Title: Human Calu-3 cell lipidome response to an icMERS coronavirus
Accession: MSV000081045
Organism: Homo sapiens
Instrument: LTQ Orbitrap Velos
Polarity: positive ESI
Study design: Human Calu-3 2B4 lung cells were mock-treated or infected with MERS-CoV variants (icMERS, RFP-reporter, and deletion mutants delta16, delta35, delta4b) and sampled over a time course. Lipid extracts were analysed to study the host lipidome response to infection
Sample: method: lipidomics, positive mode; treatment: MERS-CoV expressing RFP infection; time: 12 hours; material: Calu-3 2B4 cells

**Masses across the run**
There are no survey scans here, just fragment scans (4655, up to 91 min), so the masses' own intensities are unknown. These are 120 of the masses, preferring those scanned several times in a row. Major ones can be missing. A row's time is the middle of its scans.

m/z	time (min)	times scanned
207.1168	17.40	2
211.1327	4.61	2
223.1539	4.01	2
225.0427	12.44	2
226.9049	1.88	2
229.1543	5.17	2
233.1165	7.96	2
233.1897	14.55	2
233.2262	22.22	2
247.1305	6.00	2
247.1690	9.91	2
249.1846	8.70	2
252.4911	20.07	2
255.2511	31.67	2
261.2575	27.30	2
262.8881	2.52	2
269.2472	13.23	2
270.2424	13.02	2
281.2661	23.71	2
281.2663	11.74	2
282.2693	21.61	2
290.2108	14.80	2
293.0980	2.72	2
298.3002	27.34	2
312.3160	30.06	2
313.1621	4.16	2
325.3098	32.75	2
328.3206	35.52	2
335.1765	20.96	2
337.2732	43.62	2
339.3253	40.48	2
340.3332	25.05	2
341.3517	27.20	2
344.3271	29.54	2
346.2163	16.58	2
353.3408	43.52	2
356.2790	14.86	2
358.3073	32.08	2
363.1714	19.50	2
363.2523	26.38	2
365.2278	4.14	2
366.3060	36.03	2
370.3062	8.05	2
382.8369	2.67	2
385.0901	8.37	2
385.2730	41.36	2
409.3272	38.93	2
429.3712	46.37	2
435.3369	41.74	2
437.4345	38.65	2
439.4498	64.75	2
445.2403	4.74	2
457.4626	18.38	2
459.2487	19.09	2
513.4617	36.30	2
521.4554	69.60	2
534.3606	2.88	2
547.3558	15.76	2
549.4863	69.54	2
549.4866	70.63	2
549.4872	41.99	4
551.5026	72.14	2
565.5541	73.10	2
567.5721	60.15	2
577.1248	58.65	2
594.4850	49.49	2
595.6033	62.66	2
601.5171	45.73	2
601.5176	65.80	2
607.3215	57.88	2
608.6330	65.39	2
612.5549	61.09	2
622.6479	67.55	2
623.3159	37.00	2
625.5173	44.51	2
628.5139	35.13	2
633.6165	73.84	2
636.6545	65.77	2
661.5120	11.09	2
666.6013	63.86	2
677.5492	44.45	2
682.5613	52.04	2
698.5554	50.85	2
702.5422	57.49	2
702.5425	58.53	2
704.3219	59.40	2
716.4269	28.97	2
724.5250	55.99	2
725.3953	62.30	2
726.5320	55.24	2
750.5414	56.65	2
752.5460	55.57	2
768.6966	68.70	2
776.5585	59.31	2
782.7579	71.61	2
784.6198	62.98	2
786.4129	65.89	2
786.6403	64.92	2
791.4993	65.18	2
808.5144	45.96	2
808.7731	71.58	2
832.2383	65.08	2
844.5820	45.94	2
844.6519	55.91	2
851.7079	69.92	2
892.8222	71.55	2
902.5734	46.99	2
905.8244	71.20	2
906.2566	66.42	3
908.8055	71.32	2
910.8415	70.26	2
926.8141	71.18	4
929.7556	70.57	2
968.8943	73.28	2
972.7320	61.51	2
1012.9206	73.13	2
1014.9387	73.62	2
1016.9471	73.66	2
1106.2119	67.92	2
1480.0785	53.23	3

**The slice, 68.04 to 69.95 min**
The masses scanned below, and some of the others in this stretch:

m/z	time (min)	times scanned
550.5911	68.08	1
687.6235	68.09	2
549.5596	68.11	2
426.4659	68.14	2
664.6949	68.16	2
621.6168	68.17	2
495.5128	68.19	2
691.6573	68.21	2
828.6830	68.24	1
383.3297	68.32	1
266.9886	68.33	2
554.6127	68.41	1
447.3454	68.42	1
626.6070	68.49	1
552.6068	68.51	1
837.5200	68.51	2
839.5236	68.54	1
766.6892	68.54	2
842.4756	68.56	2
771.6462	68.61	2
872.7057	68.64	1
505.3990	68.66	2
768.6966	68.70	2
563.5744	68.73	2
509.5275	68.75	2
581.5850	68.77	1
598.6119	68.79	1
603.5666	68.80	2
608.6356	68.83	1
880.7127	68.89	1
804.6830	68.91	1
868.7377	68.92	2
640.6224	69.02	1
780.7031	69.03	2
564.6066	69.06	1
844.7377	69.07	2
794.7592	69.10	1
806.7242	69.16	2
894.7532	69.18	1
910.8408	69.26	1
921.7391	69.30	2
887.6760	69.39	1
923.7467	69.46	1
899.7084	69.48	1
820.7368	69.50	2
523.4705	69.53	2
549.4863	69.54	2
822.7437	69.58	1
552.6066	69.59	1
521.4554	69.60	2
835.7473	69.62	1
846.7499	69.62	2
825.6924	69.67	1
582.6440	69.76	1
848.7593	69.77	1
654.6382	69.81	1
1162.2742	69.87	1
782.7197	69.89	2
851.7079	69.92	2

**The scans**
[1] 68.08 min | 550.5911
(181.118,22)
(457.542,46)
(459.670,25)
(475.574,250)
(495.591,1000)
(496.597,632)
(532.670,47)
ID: Best ion formula, uncertain: C37H76NO+. A better scan would help confirm this.

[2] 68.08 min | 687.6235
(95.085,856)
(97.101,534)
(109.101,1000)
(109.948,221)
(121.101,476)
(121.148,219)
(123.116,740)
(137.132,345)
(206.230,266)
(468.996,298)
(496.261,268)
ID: Best ion formula, uncertain: C43H84NaO4+. Another ion of the same compound would help confirm this.
Fragment ions:
  95.085 = C7H11+
  97.101 = C7H13+
  109.101 = C8H13+
  121.101 = C9H13+
  123.116 = C9H15+
  137.132 = C10H17+

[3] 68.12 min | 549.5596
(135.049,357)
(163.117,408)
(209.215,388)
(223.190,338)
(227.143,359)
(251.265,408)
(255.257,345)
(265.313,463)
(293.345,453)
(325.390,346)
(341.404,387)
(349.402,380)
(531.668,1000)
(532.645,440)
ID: Best ion formula, uncertain: C37H73O2+. A better scan would help confirm this.

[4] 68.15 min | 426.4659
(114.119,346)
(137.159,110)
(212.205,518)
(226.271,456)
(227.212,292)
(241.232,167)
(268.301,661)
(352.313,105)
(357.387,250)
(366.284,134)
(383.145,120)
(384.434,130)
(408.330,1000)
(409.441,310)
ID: Composition C28H60NO+; not identified further. A better scan would help confirm this. Much of the strong signal is not assigned to this ion.

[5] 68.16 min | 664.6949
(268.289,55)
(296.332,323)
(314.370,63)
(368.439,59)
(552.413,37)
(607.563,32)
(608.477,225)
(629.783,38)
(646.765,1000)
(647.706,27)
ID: Composition C44H90NO2+; not identified further. A better scan would help confirm this. Much of the strong signal is not assigned to this ion.

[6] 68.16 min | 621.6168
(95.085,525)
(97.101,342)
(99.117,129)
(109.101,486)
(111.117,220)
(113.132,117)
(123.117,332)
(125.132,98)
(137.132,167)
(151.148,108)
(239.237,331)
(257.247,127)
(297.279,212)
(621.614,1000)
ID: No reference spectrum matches. Candidate ion formulas, none certain: C41H81O3+ 0.84. If right, neutral C41H80O3, [M+H]+. If C41H81O3+: assigned ions: 297.279 C19H37O2+, 257.247 C16H33O2+, 239.237 C16H31O+, 151.148 C11H19+, 137.132 C10H17+, 125.132 C9H17+, 123.117 C9H15+, 113.132 C8H17+, 111.117 C8H15+, 109.101 C8H13+, 99.117 C7H15+, 97.101 C7H13+, 95.085 C7H11+.

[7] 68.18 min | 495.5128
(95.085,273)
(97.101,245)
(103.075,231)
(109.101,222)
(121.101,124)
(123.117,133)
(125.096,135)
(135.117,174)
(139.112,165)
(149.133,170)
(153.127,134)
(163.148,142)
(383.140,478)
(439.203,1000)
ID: Best ion formula, uncertain: C33H67O2+.
Fragment ions:
  95.085 = C7H11+
  97.101 = C7H13+
  103.075 = C5H11O2+
  109.101 = C8H13+
  121.101 = C9H13+
  123.117 = C9H15+
  125.096 = C8H13O+
  135.117 = C10H15+
  139.112 = C9H15O+
  149.133 = C11H17+
  153.127 = C10H17O+
  163.148 = C12H19+

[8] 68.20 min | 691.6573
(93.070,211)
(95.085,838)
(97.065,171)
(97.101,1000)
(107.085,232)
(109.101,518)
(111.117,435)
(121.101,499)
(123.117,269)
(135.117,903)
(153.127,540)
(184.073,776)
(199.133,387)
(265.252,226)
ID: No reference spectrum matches. Candidate ion formulas, none certain: C45H87O4+ 0.55. If right, neutral C45H86O4, [M+H]+. If C45H87O4+: fragment formulas: 265.252 C18H33O+, 199.133 C11H19O3+, 153.127 C10H17O+, 135.117 C10H15+, 123.117 C9H15+, 121.101 C9H13+, 111.117 C8H15+, 109.101 C8H13+, 107.085 C8H11+, 97.101 C7H13+, 97.065 C6H9O+, 95.085 C7H11+, 93.070 C7H9+.

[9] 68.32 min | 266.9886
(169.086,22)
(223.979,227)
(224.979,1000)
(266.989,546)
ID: Reads as inorganic or metal-containing ion.

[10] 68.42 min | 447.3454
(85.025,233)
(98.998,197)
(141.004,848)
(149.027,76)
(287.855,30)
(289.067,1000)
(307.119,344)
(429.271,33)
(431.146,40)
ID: Best ion formula, uncertain: C28H47O4+. A better scan would help confirm this. Much of the strong signal is not assigned to this ion.

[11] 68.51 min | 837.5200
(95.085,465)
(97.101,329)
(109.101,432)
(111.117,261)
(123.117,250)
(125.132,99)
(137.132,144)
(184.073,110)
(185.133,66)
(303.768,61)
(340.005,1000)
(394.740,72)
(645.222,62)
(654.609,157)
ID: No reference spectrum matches. Formula: undetermined. Small ions: 137.132 C10H17+, 125.132 C9H17+, 123.117 C9H15+, 111.117 C8H15+, 109.101 C8H13+, 97.101 C7H13+, 95.085 C7H11+.

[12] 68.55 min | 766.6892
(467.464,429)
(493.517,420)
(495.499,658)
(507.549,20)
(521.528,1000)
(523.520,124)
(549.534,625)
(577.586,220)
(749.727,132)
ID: Composition C47H92NO6+; not identified further. A better scan would help confirm this.

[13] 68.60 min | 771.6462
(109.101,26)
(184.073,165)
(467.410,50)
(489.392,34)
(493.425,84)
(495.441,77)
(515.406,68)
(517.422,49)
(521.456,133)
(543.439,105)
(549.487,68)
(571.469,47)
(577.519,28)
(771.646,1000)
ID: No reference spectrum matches. Formula: undetermined. Small ions: 109.101 C8H13+.

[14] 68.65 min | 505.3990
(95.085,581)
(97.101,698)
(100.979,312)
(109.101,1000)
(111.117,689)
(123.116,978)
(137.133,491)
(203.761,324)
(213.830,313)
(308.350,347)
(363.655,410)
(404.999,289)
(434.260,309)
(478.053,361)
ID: Best ion formula, uncertain: C30H53N2O4+.
Fragment ions:
  95.085 = C7H11+
  97.101 = C7H13+
  109.101 = C8H13+
  111.117 = C8H15+
  123.116 = C9H15+
  137.133 = C10H17+

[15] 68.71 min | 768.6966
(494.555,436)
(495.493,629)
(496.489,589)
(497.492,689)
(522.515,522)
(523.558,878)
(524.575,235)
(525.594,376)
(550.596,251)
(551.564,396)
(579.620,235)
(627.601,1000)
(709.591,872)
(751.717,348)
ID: Best ion formula, uncertain: C47H92NO6+. The selected precursor is its M+2 isotope peak.

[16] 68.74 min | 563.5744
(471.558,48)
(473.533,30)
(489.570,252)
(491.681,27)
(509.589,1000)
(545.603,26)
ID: Reads as inorganic or metal-containing ion. A better scan would help confirm this.

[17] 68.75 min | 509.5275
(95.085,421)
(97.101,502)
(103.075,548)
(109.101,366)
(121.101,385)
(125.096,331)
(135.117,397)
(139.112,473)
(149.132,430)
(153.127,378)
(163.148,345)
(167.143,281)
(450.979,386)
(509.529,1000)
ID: Tentatively Methyl Tritriacontanoate, CCCCCCCCCCCCCCCCCCCCCCCCCCCCCCCCC(=O)OC or a related isomer (C34H68O2, [M+H]+). Likely class: Fatty Acyls.
Candidates for C34H68O2 [M+H]+, with the chance of each:
  Methyl Tritriacontanoate, CCCCCCCCCCCCCCCCCCCCCCCCCCCCCCCCC(=O)OC, p=14%
  decyl tetracosanoate, CCCCCCCCCCCCCCCCCCCCCCCC(=O)OCCCCCCCCCC, p=8%
  octyl hexacosanoate, CCCCCCCCCCCCCCCCCCCCCCCCCC(=O)OCCCCCCCC, p=6%
  something else, p=72%
Fragment ions:
  95.085 = C7H11+
  97.101 = C7H13+
  103.075 = C5H11O2+
  109.101 = C8H13+
  121.101 = C9H13+
  125.096 = C8H13O+
  135.117 = C10H15+
  139.112 = C9H15O+
  149.132 = C11H17+
  153.127 = C10H17O+
  163.148 = C12H19+
  167.143 = C11H19O+
  509.529 = C34H69O2+ (precursor)

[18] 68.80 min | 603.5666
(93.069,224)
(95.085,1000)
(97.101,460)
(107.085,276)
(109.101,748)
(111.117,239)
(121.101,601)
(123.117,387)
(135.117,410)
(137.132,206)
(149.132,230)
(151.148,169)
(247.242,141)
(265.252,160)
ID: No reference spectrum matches. Formula: undetermined. Small ions: 151.148 C11H19+, 149.132 C11H17+, 137.132 C10H17+, 135.117 C10H15+, 123.117 C9H15+, 121.101 C9H13+, 111.117 C8H15+, 109.101 C8H13+, 107.085 C8H11+, 97.101 C7H13+, 95.085 C7H11+, 93.069 C7H9+.

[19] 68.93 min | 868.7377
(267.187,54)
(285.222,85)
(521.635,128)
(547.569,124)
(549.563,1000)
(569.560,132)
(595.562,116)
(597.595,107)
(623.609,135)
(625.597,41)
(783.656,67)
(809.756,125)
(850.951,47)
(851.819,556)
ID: Best ion formula, uncertain: C55H98NO6+.

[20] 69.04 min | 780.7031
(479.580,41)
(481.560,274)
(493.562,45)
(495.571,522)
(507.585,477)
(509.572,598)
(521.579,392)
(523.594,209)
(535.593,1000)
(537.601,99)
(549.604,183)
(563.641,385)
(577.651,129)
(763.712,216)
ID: Composition C48H94NO6+; not identified further. A better scan would help confirm this.

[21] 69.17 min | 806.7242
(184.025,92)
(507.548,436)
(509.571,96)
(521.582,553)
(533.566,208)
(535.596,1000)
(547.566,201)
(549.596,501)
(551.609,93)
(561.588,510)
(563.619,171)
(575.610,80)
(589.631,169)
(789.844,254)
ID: Composition C50H96NO6+; not identified further. A better scan would help confirm this.

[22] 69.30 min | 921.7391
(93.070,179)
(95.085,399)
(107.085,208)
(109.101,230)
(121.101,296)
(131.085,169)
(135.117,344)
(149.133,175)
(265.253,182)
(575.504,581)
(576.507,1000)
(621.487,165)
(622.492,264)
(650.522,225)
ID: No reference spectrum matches. Formula: undetermined. Small ions: 149.133 C11H17+, 135.117 C10H15+, 131.085 C10H11+, 121.101 C9H13+, 109.101 C8H13+, 107.085 C8H11+, 95.085 C7H11+, 93.070 C7H9+.

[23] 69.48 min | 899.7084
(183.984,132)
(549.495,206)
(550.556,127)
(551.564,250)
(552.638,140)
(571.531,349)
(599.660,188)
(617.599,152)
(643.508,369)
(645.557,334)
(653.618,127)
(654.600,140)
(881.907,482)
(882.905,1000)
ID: Composition C57H96NaO6+; not identified further. A better scan would help confirm this.

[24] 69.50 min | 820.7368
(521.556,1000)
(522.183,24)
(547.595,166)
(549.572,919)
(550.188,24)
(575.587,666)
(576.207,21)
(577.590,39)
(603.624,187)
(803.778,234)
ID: Composition C51H98NO6+; not identified further. A better scan would help confirm this.

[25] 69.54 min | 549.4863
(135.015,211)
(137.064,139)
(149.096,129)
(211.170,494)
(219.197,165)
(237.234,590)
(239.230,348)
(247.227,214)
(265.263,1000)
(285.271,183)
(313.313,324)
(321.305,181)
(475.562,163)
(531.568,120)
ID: Composition C35H65O4+; not identified further. A better scan would help confirm this.

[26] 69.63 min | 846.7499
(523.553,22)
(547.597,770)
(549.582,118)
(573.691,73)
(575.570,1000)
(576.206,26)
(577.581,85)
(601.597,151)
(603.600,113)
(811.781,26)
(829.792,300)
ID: Best ion formula, uncertain: C53H100NO6+. A better scan would help confirm this. Much of the strong signal is not assigned to this ion.

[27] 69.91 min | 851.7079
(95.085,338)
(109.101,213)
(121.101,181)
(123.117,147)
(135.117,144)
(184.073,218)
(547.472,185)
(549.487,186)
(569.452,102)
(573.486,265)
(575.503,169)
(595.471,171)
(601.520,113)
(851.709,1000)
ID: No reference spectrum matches. Formula: undetermined. Small ions: 135.117 C10H15+, 123.117 C9H15+, 121.101 C9H13+, 109.101 C8H13+, 95.085 C7H11+.

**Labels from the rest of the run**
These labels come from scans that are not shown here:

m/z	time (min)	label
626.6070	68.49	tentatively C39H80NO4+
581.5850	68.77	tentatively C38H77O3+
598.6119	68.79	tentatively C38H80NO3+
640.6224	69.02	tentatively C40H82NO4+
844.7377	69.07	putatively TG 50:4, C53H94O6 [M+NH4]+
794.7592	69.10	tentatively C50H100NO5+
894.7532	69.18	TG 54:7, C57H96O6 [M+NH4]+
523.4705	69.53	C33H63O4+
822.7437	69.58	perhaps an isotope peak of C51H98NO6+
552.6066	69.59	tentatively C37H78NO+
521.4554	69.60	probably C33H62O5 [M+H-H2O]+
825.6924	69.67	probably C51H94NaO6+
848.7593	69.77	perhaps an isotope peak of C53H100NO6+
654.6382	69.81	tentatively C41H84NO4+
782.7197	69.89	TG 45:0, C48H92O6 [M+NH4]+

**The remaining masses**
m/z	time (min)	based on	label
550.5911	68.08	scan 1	tentatively C37H76NO+
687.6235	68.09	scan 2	tentatively C43H84NaO4+
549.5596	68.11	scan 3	tentatively C37H73O2+
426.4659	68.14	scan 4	probably C28H60NO+ (the spectrum may be mixed)
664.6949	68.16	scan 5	probably C44H90NO2+ (the spectrum may be mixed)
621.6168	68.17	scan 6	unknown
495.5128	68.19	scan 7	tentatively C33H67O2+
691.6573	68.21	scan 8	unknown
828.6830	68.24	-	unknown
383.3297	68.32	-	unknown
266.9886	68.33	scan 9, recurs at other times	probably an inorganic or metal-containing ion (perhaps background, or a peak's tail)
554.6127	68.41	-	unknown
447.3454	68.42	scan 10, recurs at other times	tentatively C28H47O4+ (the spectrum may be mixed) (perhaps background, or a peak's tail)
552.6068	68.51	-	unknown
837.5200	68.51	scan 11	unknown
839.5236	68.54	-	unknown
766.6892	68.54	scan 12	probably C47H92NO6+
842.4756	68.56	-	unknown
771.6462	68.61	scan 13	unknown
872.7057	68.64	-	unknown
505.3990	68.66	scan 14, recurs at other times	tentatively C30H53N2O4+ (perhaps background, or a peak's tail)
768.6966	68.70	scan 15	perhaps an isotope peak of C47H92NO6+
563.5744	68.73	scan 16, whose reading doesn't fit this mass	unknown
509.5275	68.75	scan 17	tentatively Methyl Tritriacontanoate or an isomer, C34H68O2 [M+H]+
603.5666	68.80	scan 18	unknown
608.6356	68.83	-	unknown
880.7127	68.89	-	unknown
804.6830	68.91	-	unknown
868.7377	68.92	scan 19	tentatively C55H98NO6+
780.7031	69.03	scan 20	probably C48H94NO6+
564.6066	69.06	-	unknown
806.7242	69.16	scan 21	probably C50H96NO6+
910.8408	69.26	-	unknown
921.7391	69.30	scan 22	unknown
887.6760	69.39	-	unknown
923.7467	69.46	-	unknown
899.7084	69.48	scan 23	probably C57H96NaO6+
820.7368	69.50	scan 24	probably C51H98NO6+
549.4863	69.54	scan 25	probably C35H65O4+
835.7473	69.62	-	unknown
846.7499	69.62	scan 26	tentatively C53H100NO6+ (the spectrum may be mixed)
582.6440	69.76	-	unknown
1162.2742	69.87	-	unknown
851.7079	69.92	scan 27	unknown